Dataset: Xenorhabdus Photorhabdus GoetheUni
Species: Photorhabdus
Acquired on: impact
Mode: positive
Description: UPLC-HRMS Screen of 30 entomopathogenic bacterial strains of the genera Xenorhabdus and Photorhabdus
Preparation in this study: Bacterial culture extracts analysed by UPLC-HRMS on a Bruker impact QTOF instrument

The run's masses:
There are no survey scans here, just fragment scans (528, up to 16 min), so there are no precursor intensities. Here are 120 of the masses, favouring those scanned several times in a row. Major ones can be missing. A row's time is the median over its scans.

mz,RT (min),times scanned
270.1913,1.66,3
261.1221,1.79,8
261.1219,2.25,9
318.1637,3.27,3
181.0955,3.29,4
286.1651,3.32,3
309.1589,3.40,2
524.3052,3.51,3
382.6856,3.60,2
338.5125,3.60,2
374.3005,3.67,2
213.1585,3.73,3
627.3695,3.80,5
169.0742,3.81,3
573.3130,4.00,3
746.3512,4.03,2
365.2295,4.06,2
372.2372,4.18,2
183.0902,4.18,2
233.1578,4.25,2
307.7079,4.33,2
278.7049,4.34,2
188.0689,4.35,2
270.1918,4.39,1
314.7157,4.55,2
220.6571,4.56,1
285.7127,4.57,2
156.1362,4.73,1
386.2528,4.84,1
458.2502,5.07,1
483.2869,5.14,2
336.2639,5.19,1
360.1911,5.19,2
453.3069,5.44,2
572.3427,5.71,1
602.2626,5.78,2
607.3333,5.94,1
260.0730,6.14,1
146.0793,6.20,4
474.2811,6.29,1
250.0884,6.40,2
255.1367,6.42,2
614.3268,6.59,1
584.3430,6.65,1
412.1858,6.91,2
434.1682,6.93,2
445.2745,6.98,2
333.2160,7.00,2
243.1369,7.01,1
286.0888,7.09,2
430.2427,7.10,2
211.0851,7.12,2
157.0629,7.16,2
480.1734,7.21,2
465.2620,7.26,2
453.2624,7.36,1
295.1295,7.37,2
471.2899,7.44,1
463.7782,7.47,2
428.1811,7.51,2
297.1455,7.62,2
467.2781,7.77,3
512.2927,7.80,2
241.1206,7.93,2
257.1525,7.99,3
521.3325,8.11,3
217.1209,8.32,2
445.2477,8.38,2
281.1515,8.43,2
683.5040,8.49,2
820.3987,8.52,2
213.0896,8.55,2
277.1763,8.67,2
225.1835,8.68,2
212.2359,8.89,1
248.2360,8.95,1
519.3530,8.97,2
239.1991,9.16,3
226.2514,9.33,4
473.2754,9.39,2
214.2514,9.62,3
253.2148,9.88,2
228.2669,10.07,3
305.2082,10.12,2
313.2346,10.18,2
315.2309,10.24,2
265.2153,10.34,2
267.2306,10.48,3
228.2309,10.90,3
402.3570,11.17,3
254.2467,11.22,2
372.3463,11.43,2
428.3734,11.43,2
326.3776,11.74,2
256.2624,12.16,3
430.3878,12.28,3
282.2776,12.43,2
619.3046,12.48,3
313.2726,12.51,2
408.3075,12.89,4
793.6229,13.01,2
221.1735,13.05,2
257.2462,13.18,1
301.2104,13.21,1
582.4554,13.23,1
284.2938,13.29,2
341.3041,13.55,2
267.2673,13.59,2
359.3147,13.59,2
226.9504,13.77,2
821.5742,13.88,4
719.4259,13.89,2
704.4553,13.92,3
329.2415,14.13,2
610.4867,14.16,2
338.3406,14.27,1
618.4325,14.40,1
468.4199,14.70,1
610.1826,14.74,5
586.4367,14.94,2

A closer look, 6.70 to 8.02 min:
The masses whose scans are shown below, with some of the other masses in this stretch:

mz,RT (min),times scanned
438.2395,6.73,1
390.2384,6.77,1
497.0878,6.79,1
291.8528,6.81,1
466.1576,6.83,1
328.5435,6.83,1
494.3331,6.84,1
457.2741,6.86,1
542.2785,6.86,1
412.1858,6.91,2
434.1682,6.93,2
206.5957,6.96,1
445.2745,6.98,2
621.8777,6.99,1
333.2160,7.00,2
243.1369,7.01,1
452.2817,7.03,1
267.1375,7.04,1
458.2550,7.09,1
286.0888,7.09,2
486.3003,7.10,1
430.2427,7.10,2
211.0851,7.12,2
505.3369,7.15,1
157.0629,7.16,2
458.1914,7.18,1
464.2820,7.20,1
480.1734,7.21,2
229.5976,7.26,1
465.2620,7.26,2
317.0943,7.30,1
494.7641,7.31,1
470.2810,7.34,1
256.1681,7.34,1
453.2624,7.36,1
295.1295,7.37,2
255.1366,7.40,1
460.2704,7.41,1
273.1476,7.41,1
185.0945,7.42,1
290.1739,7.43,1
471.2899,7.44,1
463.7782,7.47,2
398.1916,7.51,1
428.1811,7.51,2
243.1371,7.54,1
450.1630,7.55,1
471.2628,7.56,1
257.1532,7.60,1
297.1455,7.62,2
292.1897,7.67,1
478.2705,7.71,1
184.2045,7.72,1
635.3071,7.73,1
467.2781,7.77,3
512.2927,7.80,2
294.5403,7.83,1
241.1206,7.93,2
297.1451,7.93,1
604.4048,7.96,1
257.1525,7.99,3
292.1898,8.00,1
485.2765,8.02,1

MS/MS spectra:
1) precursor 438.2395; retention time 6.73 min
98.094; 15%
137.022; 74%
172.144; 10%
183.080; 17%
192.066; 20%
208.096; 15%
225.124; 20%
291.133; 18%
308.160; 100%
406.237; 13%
Fragments with one fitting formula: 98.094 C6H12N+. Ranked ion formulas (unconfirmed): C23H37NO5P+ 0.11; C22H36N3O4S+ 0.10.

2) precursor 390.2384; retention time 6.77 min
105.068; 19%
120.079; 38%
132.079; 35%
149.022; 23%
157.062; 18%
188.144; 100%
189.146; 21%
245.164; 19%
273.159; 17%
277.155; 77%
Best ion formula, uncertain: C21H32N3O4+. Confidence 0.78.
Peaks:
105.068 C8H9+
120.079 C8H10N+
132.079 C9H10N+
149.022 C8H5O3+
157.062 C11H9O+
188.144 C13H18N+
245.164 C15H21N2O+
273.159 C16H21N2O2+

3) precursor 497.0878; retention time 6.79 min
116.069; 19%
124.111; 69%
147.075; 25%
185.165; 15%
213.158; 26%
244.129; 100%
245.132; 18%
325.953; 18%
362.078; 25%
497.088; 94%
Fragments with one fitting formula: 116.069 C5H10NO2+. Ranked ion formulas (unconfirmed): C15H22N4O13P+ 0.19.

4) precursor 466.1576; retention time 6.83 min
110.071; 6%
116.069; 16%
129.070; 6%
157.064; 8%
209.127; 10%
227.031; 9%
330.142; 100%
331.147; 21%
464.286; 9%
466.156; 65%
Tentatively Photobactin, CC1OC(c2cccc(O)c2O)=NC1C(=O)NCCCCNC(=O)c1cccc(O)c1O (C22H25N3O7, [M+Na]+). This ion alone may not settle the call. Confidence 0.50.
Peaks:
110.071 C5H8N3+
116.069 C5H10NO2+
129.070 C10H9+
157.064 C11H9O+
466.156 C22H25N3NaO7+ (precursor)

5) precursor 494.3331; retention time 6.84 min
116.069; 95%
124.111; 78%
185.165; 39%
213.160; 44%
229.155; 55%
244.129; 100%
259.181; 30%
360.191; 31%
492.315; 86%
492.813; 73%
Fragments with one fitting formula: 116.069 C5H10NO2+.

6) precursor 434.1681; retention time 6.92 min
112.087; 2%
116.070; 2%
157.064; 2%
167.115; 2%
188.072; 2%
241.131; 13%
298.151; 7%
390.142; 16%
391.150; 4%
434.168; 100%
Ion C22H25N3NaO5+, likely [M+Na]+ of C22H25N3O5; structure open. This ion alone may not settle the call. Confidence 0.77.
Peaks:
116.070 C5H10NO2+
157.064 C11H9O+
434.168 C22H25N3NaO5+ (precursor)

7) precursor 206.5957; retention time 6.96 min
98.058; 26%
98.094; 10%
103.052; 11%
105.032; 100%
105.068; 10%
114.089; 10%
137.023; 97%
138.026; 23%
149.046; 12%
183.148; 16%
No annotation.

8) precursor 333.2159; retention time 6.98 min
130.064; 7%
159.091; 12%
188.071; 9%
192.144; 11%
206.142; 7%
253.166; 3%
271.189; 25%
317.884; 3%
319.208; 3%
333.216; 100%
Ranked ion formulas (unconfirmed): C19H29N2O3+ 0.33.

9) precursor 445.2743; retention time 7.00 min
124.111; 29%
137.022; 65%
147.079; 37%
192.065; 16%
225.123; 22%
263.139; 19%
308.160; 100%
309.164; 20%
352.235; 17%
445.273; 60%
No annotation.

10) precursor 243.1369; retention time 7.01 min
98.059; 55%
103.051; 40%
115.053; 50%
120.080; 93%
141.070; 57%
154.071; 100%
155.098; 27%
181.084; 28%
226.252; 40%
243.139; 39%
Not annotated.

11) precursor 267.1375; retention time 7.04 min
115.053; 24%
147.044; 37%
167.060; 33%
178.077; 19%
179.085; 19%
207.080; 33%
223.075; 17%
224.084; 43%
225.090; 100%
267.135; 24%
Reads as calcium adduct ion (CaC15H24Na+). Confidence 0.63.

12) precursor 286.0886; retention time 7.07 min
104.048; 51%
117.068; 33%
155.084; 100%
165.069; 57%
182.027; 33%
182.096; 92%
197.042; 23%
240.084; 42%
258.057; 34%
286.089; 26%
Neutral losses: C2H4 to 258.057, CH2O2 to 240.084. Ranked ion formulas (unconfirmed): C16H16NO2S+ 0.87. Top candidate: [M+H]+ of C16H15NO2S. Assuming C16H16NO2S+: fragment formulas: 258.057 C14H12NO2S+, 240.084 C15H14NS+, 197.042 C13H9S+, 182.027 C8H8NO2S+, 165.069 C13H9+, 155.084 C12H11+, 117.068 C9H9+, 104.048 C7H6N+.

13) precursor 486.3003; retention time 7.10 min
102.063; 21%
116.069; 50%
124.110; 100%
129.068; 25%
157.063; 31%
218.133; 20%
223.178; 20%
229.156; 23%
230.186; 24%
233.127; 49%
Fragments with one fitting formula: 116.069 C5H10NO2+, 102.063 C3H8N3O+.

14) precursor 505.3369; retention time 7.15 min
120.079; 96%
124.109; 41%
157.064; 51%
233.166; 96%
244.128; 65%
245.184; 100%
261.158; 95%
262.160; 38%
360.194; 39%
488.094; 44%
Ion C27H45N4O5+, likely [M+H]+ of C27H44N4O5; structure open. This scan alone may not settle the call. Confidence 0.90.
Peaks:
120.079 C8H10N+
124.109 C8H14N+
157.064 C11H9O+
244.128 C10H18N3O4+
245.184 C12H25N2O3+

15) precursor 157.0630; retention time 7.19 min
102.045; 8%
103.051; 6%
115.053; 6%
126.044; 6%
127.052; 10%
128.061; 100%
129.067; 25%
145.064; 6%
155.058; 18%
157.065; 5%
Composition C11H9O+; not identified further. Confidence 1.00.
Peaks:
115.053 C9H7+ (loss of C2H2O)
127.052 C10H7+ (loss of CH2O)
129.067 C10H9+ (loss of CO)

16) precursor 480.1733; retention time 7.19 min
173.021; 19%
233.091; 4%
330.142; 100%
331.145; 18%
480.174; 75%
Ion C23H27N3NaO7+, likely [M+Na]+ of C23H27N3O7; structure open. This ion alone may not settle the call. Confidence 0.88.

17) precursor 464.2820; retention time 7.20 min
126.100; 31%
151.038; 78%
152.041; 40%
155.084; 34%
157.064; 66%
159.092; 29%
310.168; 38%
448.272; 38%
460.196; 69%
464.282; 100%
No annotation.

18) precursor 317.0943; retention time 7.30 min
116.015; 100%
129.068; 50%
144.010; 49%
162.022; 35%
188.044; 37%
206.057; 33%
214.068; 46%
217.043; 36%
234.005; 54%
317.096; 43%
Ranked ion formulas (unconfirmed): C16H17N2O3S+ 0.68. Top candidate: [M+H]+ of C16H16N2O3S. Assuming C16H17N2O3S+: assigned ions: 217.043 C11H9N2OS+, 214.068 C13H12NS+, 206.057 C14H8NO+, 162.022 C5H8NO3S+, 144.010 C5H6NO2S+, 129.068 C10H9+, 116.015 C4H6NOS+.

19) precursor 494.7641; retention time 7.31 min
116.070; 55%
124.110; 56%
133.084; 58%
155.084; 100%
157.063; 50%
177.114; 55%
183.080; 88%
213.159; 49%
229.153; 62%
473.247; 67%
Fragments with one fitting formula: 116.070 C5H10NO2+.

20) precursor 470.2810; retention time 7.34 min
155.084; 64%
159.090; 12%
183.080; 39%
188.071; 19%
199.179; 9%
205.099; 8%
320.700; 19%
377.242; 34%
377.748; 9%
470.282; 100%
Not annotated.

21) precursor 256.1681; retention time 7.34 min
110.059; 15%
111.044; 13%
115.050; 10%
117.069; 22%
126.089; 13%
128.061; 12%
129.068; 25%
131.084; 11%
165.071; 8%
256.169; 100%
Best ion formula, uncertain: C17H22NO+. Confidence 0.57.
Peaks:
110.059 C6H8NO+
117.069 C9H9+
126.089 C7H12NO+
129.068 C10H9+
131.084 C10H11+
256.169 C17H22NO+ (precursor)

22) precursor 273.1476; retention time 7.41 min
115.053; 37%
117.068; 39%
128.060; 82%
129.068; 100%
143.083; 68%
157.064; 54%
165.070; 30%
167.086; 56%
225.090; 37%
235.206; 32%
Best ion formula, uncertain: C17H21O3+. Confidence 0.65.
Peaks:
115.053 C9H7+
117.068 C9H9+
129.068 C10H9+
143.083 C11H11+
157.064 C11H9O+
167.086 C13H11+
225.090 C15H13O2+

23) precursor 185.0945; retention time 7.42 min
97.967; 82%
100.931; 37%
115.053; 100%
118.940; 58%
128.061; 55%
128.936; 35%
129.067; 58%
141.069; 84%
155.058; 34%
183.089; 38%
Best ion formula, uncertain: C13H13O+. This scan alone may not settle the call. Much of the strong signal is not assigned to this ion.

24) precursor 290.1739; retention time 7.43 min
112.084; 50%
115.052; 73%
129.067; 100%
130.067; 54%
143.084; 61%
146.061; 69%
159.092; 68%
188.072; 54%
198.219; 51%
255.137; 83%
Best ion formula, uncertain: C17H24NO3+.

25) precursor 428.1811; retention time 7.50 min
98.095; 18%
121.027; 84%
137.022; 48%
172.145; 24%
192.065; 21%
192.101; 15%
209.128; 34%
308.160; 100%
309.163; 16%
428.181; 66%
Ion C22H26N3O6+, likely [M+H]+ of C22H25N3O6; structure open. Confidence 0.81.
Structure candidates for C22H25N3O6 [M+H]+, most likely first:
CC1OC(c2cccc(O)c2O)=NC1C(=O)NCCCCNC(=O)c1ccccc1O (in silico), p=0.20
none of these, p=0.80
Peaks:
98.095 C6H12N+
121.027 C7H5O2+
137.022 C7H5O3+
192.065 C10H10NO3+
192.101 C11H14NO2+
428.181 C22H26N3O6+ (precursor)

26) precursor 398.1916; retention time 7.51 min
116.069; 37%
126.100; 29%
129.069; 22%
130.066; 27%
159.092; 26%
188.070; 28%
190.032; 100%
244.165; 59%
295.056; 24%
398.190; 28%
Fragments with one fitting formula: 116.069 C5H10NO2+.

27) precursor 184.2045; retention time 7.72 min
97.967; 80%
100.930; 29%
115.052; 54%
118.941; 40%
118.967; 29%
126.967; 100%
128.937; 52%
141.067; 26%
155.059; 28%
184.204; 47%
No confident match or formula.

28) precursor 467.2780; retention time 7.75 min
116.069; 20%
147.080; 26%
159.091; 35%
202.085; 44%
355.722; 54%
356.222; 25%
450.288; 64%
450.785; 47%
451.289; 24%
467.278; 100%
Fragments with one fitting formula: 116.069 C5H10NO2+.

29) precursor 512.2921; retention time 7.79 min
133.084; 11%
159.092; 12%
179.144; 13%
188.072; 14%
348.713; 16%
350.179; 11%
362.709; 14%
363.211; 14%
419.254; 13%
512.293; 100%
No annotation.

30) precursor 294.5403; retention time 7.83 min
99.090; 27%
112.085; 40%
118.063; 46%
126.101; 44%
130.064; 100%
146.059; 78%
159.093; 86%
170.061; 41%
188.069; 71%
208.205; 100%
Not annotated.

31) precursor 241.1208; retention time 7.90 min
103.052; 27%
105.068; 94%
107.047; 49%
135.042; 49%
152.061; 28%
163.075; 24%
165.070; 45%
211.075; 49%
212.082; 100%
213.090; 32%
Level 4: C16H17O2+.
Peaks:
103.052 C8H7+
105.068 C8H9+
107.047 C7H7O+
135.042 C8H7O2+
163.075 C10H11O2+ (loss of C6H6)
211.075 C14H11O2+ (loss of C2H6)
213.090 C14H13O2+ (loss of C2H4)

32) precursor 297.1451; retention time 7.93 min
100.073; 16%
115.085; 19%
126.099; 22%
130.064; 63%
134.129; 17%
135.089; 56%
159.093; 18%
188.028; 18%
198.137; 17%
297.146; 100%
Best ion formula, uncertain: C17H22NaO3+. This ion alone may not settle the call. Much of the strong signal is not assigned to this ion.

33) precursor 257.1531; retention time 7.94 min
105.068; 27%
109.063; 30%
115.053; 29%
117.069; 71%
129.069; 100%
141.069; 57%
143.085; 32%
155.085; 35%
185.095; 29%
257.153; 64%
Precursor ion composition C17H21O2+; no structure assigned.
Peaks:
105.068 C8H9+
109.063 C7H9O+
115.053 C9H7+
117.069 C9H9+
129.069 C10H9+
141.069 C11H9+
143.085 C11H11+
155.085 C12H11+
185.095 C13H13O+ (loss of C4H8O)
257.153 C17H21O2+ (precursor)

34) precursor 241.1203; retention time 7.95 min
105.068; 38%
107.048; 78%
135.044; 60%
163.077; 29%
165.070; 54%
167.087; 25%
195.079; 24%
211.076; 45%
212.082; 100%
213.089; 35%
Neutral losses: C2H4 to 213.089, C2H6O to 195.079. Ranked ion formulas (unconfirmed): C16H17O2+ 0.83. Assuming C16H17O2+: fragments: 213.089 C14H13O2+, 211.076 C14H11O2+, 195.079 C14H11O+, 135.044 C8H7O2+, 107.048 C7H7O+, 105.068 C8H9+.

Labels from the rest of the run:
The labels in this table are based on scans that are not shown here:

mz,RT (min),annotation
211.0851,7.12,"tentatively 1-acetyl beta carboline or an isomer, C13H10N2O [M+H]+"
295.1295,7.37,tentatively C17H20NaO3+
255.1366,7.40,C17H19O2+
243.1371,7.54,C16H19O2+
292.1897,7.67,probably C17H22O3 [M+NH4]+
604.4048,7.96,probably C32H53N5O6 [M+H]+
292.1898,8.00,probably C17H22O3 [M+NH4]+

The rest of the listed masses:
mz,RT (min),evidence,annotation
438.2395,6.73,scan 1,unknown
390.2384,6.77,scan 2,tentatively C21H32N3O4+
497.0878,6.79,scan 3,unknown
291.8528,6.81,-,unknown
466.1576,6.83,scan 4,"tentatively Photobactin, C22H25N3O7 [M+Na]+"
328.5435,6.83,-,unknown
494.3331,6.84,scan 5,unknown
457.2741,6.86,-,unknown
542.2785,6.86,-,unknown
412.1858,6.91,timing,probably [M+H]+ of the molecule that gives 434.1682 (C22H25N3O5)
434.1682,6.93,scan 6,probably C22H25N3O5 [M+Na]+
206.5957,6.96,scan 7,unknown
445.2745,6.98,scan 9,unknown
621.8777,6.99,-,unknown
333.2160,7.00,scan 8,unknown
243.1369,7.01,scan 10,unknown
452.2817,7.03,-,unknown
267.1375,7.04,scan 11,probably a calcium adduct ion
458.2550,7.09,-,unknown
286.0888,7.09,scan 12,unknown
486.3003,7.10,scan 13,unknown
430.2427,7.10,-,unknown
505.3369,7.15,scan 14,probably C27H44N4O5 [M+H]+
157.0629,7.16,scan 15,C11H9O+
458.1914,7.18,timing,probably [M+H]+ of the molecule that gives 480.1734 (C23H27N3O7)
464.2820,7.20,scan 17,unknown
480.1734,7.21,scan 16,probably C23H27N3O7 [M+Na]+
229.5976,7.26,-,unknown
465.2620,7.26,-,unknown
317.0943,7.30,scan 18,unknown
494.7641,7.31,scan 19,unknown
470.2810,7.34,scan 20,unknown
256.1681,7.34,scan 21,tentatively C17H22NO+
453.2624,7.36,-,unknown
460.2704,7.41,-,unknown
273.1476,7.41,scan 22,tentatively C17H21O3+
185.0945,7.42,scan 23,tentatively C13H13O+ (the spectrum may be mixed)
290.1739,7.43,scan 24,tentatively C17H24NO3+
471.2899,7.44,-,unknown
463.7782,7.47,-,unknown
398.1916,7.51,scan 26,unknown
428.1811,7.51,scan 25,probably C22H25N3O6 [M+H]+
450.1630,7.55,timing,probably [M+Na]+ of the molecule that gives 428.1811 (C22H25N3O6)
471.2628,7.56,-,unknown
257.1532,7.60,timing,probably [M+H-H2O]+ of the molecule that gives 292.1897 (C17H22O3)
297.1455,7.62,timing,probably [M+Na]+ of the molecule that gives 292.1897 (C17H22O3)
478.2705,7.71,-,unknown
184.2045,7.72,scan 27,unknown
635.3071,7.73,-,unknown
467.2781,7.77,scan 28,unknown
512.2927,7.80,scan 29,unknown
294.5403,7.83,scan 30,unknown
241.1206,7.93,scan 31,C16H17O2+
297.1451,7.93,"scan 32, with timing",probably [M+Na]+ of the molecule that gives 292.1898 (C17H22O3)
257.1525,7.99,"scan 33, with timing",probably [M+H-H2O]+ of the molecule that gives 292.1898 (C17H22O3)
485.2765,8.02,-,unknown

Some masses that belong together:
- At 6.93 min, 2 masses probably come from one molecule, C22H25N3O5: 434.1682 [M+Na]+ and 412.1858 [M+H]+.
- At 7.21 min, 2 masses probably come from one molecule, C23H27N3O7: 480.1734 [M+Na]+ and 458.1914 [M+H]+.
- At 7.51 min, 2 masses probably come from one molecule, C22H25N3O6: 428.1811 [M+H]+ and 450.1630 [M+Na]+.
- At 7.67 min, 3 masses probably come from one molecule, C17H22O3: 292.1897 [M+NH4]+, 297.1455 [M+Na]+ and 257.1532 [M+H-H2O]+.
- At 8.00 min, 3 masses probably come from one molecule, C17H22O3: 292.1898 [M+NH4]+, 297.1451 [M+Na]+ and 257.1525 [M+H-H2O]+.